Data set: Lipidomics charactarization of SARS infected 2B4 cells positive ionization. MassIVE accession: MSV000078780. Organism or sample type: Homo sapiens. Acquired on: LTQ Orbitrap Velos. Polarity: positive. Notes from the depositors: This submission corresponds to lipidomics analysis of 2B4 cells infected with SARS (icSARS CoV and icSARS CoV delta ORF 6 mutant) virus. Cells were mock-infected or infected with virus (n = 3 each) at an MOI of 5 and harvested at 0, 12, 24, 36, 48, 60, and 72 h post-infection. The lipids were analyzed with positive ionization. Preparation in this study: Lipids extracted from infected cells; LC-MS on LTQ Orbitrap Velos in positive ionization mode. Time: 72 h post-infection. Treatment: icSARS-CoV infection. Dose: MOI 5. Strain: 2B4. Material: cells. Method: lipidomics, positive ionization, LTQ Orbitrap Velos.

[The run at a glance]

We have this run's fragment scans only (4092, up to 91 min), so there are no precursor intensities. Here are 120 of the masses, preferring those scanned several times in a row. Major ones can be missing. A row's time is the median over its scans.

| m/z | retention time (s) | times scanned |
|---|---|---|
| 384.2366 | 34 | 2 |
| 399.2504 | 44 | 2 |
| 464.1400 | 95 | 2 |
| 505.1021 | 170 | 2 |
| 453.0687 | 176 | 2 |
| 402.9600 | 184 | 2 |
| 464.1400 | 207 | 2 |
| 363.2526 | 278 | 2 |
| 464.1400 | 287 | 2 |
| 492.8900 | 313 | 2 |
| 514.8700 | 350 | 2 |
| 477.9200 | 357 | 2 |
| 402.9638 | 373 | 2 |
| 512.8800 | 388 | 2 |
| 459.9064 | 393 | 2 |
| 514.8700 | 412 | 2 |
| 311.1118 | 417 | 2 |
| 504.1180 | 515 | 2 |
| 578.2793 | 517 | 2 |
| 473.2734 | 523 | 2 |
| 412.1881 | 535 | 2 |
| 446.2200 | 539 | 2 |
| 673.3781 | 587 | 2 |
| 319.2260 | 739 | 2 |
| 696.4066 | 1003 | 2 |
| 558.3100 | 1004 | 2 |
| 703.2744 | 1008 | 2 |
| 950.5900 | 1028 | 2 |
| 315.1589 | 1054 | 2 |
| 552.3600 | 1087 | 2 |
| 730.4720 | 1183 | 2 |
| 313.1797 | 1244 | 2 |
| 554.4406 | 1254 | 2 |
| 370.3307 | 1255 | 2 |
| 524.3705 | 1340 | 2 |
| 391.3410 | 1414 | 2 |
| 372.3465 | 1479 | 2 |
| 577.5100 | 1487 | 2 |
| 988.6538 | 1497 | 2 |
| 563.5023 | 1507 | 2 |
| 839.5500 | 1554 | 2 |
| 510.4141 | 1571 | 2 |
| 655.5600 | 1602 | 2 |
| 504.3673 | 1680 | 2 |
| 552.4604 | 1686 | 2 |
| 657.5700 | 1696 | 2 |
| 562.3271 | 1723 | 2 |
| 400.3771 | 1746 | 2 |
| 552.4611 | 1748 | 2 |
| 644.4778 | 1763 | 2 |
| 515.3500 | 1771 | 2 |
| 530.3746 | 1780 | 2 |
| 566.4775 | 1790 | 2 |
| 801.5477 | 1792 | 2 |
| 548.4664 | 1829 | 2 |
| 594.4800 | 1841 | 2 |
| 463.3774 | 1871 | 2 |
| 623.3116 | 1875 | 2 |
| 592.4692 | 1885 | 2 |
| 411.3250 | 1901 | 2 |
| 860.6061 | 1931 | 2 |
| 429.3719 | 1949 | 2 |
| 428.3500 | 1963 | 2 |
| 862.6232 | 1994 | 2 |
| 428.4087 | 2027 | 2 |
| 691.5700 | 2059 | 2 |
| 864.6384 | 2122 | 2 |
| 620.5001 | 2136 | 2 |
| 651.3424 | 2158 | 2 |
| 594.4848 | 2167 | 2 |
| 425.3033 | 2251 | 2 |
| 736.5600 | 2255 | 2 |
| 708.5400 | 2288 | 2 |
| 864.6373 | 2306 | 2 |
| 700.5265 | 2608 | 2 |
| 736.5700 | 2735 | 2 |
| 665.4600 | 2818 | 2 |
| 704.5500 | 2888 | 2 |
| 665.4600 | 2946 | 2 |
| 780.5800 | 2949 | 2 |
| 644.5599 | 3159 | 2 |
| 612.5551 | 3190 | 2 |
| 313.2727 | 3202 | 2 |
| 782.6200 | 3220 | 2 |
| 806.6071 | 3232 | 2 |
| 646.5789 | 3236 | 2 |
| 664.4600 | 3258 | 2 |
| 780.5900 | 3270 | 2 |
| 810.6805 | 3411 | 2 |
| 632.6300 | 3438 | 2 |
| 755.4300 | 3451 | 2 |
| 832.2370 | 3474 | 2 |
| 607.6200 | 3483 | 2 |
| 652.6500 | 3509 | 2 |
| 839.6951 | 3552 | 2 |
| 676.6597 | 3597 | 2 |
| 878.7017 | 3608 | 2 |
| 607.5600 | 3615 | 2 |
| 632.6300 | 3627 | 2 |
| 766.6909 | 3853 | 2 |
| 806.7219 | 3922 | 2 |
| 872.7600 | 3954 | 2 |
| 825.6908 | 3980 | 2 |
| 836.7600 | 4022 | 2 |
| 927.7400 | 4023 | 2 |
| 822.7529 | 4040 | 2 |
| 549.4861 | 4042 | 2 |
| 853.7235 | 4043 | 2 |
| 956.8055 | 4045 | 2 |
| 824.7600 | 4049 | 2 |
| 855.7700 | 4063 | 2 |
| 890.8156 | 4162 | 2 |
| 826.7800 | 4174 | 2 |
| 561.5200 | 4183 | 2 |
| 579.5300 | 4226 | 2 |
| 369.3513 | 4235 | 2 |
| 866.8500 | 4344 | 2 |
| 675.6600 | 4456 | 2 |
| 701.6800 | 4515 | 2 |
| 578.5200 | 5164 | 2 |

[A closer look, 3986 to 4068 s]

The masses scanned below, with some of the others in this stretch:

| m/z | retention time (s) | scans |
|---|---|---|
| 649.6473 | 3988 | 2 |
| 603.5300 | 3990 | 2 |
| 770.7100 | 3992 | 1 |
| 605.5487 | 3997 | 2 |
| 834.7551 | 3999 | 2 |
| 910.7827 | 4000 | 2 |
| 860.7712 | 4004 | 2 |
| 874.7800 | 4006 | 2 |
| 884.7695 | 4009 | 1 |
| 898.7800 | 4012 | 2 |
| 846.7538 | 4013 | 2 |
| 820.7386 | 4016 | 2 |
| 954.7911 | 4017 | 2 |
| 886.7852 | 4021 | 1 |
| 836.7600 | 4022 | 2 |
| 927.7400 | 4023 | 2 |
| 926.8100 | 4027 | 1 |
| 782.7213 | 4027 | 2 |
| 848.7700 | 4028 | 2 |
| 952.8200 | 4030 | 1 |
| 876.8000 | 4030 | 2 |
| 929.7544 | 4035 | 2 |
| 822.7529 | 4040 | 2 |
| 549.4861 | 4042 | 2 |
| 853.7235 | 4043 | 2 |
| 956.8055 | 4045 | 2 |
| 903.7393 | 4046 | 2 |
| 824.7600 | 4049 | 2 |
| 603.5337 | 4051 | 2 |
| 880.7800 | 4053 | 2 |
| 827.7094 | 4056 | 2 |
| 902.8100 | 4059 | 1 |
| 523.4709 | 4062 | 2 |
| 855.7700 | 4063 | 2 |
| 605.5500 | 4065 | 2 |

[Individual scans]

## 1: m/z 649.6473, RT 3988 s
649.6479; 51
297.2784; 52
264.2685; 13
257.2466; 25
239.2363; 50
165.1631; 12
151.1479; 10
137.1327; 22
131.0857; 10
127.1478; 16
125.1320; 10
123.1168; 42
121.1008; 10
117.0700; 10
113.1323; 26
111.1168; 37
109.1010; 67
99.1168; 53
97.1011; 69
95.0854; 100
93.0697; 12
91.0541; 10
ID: Candidate ion formulas, none certain: C43H85O3+ 0.87. Top candidate: [M+H]+ of C43H84O3. If C43H85O3+: fragments: 297.2784 C19H37O2+, 257.2466 C16H33O2+, 239.2363 C16H31O+, 165.1631 C12H21+, 151.1479 C11H19+, 137.1327 C10H17+, 131.0857 C10H11+, 127.1478 C9H19+, 125.1320 C9H17+, 123.1168 C9H15+, 121.1008 C9H13+, 117.0700 C9H9+, 113.1323 C8H17+, 111.1168 C8H15+, 109.1010 C8H13+, 99.1168 C7H15+, 97.1011 C7H13+, 95.0854 C7H11+, 93.0697 C7H9+, 91.0541 C7H7+. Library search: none.

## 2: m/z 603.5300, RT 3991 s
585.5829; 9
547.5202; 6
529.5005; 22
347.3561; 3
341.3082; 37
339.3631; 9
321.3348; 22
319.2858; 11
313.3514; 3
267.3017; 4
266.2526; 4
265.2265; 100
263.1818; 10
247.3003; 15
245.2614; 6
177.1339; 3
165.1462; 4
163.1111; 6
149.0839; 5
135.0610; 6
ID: Candidate ion formulas, none certain: C34H71N2O6+ 0.11. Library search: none.

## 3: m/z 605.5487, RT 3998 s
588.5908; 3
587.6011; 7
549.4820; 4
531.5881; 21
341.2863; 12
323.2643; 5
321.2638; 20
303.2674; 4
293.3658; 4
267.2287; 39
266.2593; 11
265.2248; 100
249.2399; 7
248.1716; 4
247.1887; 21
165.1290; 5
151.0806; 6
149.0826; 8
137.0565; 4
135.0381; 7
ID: The ion is C39H73O4+. A better scan would help confirm this. Much of the strong signal is not assigned to this ion.

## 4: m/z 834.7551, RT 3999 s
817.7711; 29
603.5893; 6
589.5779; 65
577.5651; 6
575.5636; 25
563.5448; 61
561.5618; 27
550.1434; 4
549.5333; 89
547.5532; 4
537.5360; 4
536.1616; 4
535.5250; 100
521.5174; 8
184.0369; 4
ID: Tentative composition C52H100NO6+. A better scan would help confirm this.

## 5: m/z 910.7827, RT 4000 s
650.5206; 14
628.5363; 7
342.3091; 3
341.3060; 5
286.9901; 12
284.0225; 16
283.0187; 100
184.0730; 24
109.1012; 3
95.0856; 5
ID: Tentative composition C58H104NO6+. Much of the strong signal is not assigned to this ion.

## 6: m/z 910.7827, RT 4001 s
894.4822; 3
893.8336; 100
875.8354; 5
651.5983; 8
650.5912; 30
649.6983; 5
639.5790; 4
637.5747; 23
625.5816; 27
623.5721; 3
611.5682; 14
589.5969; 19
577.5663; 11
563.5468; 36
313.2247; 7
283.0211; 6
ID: Tentative composition C58H104NO6+.

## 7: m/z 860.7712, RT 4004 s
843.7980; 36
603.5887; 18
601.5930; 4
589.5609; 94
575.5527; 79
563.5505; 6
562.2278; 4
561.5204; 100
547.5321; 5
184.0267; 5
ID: Tentative composition C54H102NO6+. A better scan would help confirm this.

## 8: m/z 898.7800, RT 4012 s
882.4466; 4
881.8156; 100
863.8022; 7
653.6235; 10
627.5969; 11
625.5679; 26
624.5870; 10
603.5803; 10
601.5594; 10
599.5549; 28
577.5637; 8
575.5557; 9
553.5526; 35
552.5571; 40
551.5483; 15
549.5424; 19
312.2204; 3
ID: Tentative composition C57H104NO6+. A better scan would help confirm this.

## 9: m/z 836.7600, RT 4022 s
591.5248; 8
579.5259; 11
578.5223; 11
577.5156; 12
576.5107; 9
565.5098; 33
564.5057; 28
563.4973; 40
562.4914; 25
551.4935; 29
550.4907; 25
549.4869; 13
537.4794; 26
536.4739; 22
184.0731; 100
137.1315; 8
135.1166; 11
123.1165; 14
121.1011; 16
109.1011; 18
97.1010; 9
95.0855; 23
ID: Fragments with one fitting formula: 135.1166 C10H15+, 123.1165 C9H15+, 121.1011 C9H13+, 109.1011 C8H13+, 97.1010 C7H13+, 95.0855 C7H11+. No confident formula. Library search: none.

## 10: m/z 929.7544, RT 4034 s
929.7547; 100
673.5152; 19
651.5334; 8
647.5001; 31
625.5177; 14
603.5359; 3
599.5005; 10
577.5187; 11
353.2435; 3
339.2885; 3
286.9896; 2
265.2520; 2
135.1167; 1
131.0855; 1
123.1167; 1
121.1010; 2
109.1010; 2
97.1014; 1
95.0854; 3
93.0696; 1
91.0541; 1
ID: Tentative composition C59H102NaO6+.
Assigned peaks:
- 929.7547 C59H102NaO6+ (precursor)
- 673.5152 C43H70NaO4+
- 603.5359 C39H71O4+
- 353.2435 C22H34NaO2+
- 339.2885 C21H39O3+
- 265.2520 C18H33O+
- 121.1010 C9H13+
- 109.1010 C8H13+
- 97.1014 C7H13+
- 95.0854 C7H11+

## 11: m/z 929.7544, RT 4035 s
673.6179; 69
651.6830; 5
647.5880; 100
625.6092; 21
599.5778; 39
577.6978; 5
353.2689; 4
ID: The ion is C59H102NaO6+. A better scan would help confirm this.

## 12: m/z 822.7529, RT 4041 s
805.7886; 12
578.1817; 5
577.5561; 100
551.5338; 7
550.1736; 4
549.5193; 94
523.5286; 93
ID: Tentative composition C51H100NO6+. A better scan would help confirm this.

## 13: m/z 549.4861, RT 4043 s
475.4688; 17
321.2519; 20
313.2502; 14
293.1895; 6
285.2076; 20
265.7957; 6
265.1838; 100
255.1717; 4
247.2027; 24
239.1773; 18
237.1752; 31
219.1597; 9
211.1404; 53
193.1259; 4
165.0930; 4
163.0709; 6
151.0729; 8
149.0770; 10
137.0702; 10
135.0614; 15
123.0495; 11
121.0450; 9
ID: The ion is C35H65O4+. A better scan would help confirm this. Much of the strong signal is not assigned to this ion.

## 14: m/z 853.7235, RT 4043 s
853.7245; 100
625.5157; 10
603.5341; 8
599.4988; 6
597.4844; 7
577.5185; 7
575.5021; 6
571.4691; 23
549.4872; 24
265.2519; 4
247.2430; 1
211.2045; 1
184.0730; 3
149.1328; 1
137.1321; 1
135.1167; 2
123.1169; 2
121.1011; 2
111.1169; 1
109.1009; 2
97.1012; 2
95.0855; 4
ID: Likely formula C53H98O6 ([M+Na]+, ion C53H98NaO6+). (p = 0.90).
Assigned peaks:
- 853.7245 C53H98NaO6+ (precursor)
- 625.5157 C39H70NaO4+
- 599.4988 C37H68NaO4+
- 597.4844 C37H66NaO4+
- 265.2519 C18H33O+
- 211.2045 C14H27O+
- 149.1328 C11H17+
- 137.1321 C10H17+
- 135.1167 C10H15+
- 123.1169 C9H15+
- 121.1011 C9H13+
- 111.1169 C8H15+
- 109.1009 C8H13+
- 97.1012 C7H13+
- 95.0855 C7H11+

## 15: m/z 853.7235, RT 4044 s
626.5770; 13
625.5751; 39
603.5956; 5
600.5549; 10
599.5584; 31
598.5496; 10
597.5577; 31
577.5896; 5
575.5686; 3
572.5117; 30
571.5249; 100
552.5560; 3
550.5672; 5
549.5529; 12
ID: The ion is C53H98NaO6+. A better scan would help confirm this. (p = 0.94).
Assigned peaks:
- 625.5751 C39H77O5+
- 599.5584 C37H75O5+
- 577.5896 C39H77O2+

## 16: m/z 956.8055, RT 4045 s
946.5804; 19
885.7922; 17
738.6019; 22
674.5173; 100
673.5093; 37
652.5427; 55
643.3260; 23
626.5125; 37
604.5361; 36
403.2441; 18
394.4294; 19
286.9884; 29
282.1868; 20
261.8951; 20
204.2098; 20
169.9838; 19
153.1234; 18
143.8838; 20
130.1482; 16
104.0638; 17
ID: Tentative composition C63H106NO5+.

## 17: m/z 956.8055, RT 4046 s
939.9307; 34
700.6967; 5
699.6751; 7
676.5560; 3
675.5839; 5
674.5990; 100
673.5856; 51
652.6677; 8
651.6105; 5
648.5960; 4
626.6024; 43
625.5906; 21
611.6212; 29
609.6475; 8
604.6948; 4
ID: Tentative composition C63H106NO5+. A better scan would help confirm this. (p = 0.72).
Assigned peaks:
- 700.6967 C47H90NO2+
- 674.5990 C47H78O2+•
- 625.5906 C43H77O2+

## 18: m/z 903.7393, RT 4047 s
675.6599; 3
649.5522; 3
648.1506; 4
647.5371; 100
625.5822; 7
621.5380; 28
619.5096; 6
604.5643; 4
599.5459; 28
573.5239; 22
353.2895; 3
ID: Tentative composition C57H100NaO6+.
Assigned peaks:
- 619.5096 C42H67O3+
- 573.5239 C38H69O3+

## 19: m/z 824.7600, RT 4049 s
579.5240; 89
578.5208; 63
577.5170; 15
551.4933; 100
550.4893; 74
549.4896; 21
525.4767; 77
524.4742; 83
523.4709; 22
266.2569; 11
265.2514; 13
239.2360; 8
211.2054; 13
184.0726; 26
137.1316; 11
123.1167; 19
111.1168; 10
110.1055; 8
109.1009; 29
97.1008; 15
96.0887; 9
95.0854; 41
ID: Tentative composition C51H100NO6+. The selected precursor is its M+2 isotope peak. (p = 0.83)

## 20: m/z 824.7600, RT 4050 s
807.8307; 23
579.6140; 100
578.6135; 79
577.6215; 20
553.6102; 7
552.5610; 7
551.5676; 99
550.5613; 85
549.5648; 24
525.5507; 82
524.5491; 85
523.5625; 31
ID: Tentative composition C51H100NO6+. The selected precursor is its M+2 isotope peak.

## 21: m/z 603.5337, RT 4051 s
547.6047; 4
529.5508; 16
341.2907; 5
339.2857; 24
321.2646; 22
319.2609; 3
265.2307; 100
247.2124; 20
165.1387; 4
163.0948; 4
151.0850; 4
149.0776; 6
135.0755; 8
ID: Tentative composition C39H71O4+. Much of the strong signal is not assigned to this ion.

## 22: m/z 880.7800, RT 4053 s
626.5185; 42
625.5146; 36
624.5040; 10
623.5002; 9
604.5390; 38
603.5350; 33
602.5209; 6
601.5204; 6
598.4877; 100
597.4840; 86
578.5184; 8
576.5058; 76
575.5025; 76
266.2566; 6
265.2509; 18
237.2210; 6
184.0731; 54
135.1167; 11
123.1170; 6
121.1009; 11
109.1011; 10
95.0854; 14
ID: Fragments with one fitting formula: 135.1167 C10H15+, 123.1170 C9H15+, 121.1009 C9H13+, 109.1011 C8H13+, 95.0854 C7H11+. No confident formula. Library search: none.

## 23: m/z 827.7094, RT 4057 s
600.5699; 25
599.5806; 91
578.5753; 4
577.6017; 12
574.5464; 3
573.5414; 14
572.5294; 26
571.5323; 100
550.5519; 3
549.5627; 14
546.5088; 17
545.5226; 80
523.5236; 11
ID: The ion is C51H96NaO6+. A better scan would help confirm this.

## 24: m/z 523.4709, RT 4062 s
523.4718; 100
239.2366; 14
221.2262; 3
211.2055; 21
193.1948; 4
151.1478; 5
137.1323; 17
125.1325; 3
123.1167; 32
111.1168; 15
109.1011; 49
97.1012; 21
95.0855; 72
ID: Tentative composition C33H63O4+.
Assigned peaks:
- 523.4718 C33H63O4+ (precursor)
- 239.2366 C16H31O+
- 221.2262 C16H29+
- 211.2055 C14H27O+
- 193.1948 C14H25+
- 151.1478 C11H19+
- 137.1323 C10H17+
- 125.1325 C9H17+
- 123.1167 C9H15+
- 111.1168 C8H15+
- 109.1011 C8H13+
- 97.1012 C7H13+
- 95.0855 C7H11+

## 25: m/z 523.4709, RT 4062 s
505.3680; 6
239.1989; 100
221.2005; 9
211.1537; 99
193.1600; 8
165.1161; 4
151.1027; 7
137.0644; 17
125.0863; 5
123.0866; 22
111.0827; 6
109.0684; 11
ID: The ion is C33H63O4+. A better scan would help confirm this.

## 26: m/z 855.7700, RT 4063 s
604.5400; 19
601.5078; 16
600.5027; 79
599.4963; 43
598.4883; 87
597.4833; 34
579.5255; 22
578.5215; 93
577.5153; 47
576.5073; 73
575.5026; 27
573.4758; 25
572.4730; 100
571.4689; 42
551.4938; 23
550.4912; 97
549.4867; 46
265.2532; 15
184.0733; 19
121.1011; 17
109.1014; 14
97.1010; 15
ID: Fragments with one fitting formula: 121.1011 C9H13+, 109.1014 C8H13+, 97.1010 C7H13+. No confident formula. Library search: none.

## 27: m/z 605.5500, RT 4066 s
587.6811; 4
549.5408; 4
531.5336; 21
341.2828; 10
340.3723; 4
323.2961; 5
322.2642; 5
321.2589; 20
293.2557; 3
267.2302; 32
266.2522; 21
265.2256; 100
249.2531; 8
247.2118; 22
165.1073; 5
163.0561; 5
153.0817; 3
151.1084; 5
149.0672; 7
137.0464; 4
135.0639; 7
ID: Tentative composition C39H73O4+. A better scan would help confirm this.

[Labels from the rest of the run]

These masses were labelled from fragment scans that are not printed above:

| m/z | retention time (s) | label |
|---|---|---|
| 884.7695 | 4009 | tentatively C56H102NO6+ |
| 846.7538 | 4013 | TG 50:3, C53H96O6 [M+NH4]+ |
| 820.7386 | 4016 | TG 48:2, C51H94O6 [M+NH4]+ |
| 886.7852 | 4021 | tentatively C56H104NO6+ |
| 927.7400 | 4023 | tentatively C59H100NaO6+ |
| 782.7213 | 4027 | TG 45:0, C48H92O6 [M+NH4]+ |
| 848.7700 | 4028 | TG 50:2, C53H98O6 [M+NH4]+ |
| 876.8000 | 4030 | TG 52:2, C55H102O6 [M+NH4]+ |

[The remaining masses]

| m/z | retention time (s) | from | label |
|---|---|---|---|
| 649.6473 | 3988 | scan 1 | no label |
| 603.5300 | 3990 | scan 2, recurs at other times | no label (perhaps background, or a peak's tail) |
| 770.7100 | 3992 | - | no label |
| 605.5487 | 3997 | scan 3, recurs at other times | probably C39H73O4+ (the spectrum may be mixed) (perhaps background, or a peak's tail) |
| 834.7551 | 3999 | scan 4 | tentatively C52H100NO6+ |
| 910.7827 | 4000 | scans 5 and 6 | tentatively C58H104NO6+ (the spectrum may be mixed) |
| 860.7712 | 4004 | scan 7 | tentatively C54H102NO6+ |
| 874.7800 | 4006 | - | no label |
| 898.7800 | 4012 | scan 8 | tentatively C57H104NO6+ |
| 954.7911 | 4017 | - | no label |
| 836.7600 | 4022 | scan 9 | no label |
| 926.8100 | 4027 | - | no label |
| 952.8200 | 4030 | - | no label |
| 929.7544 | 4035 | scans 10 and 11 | tentatively C59H102NaO6+ |
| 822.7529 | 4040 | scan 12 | tentatively C51H100NO6+ |
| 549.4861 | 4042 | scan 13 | probably C35H65O4+ (the spectrum may be mixed) |
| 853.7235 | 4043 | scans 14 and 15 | probably C53H98O6 [M+Na]+ |
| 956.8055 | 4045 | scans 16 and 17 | tentatively C63H106NO5+ |
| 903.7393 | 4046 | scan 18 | tentatively C57H100NaO6+ |
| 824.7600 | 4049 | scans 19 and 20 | perhaps an isotope peak of C51H100NO6+ |
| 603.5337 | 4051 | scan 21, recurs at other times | tentatively C39H71O4+ (the spectrum may be mixed) (perhaps background, or a peak's tail) |
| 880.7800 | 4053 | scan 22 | no label |
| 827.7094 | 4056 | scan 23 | probably C51H96NaO6+ |
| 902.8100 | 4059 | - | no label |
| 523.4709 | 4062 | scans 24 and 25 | tentatively C33H63O4+ |
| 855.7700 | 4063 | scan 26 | no label |
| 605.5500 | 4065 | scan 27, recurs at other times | tentatively C39H73O4+ (perhaps background, or a peak's tail) |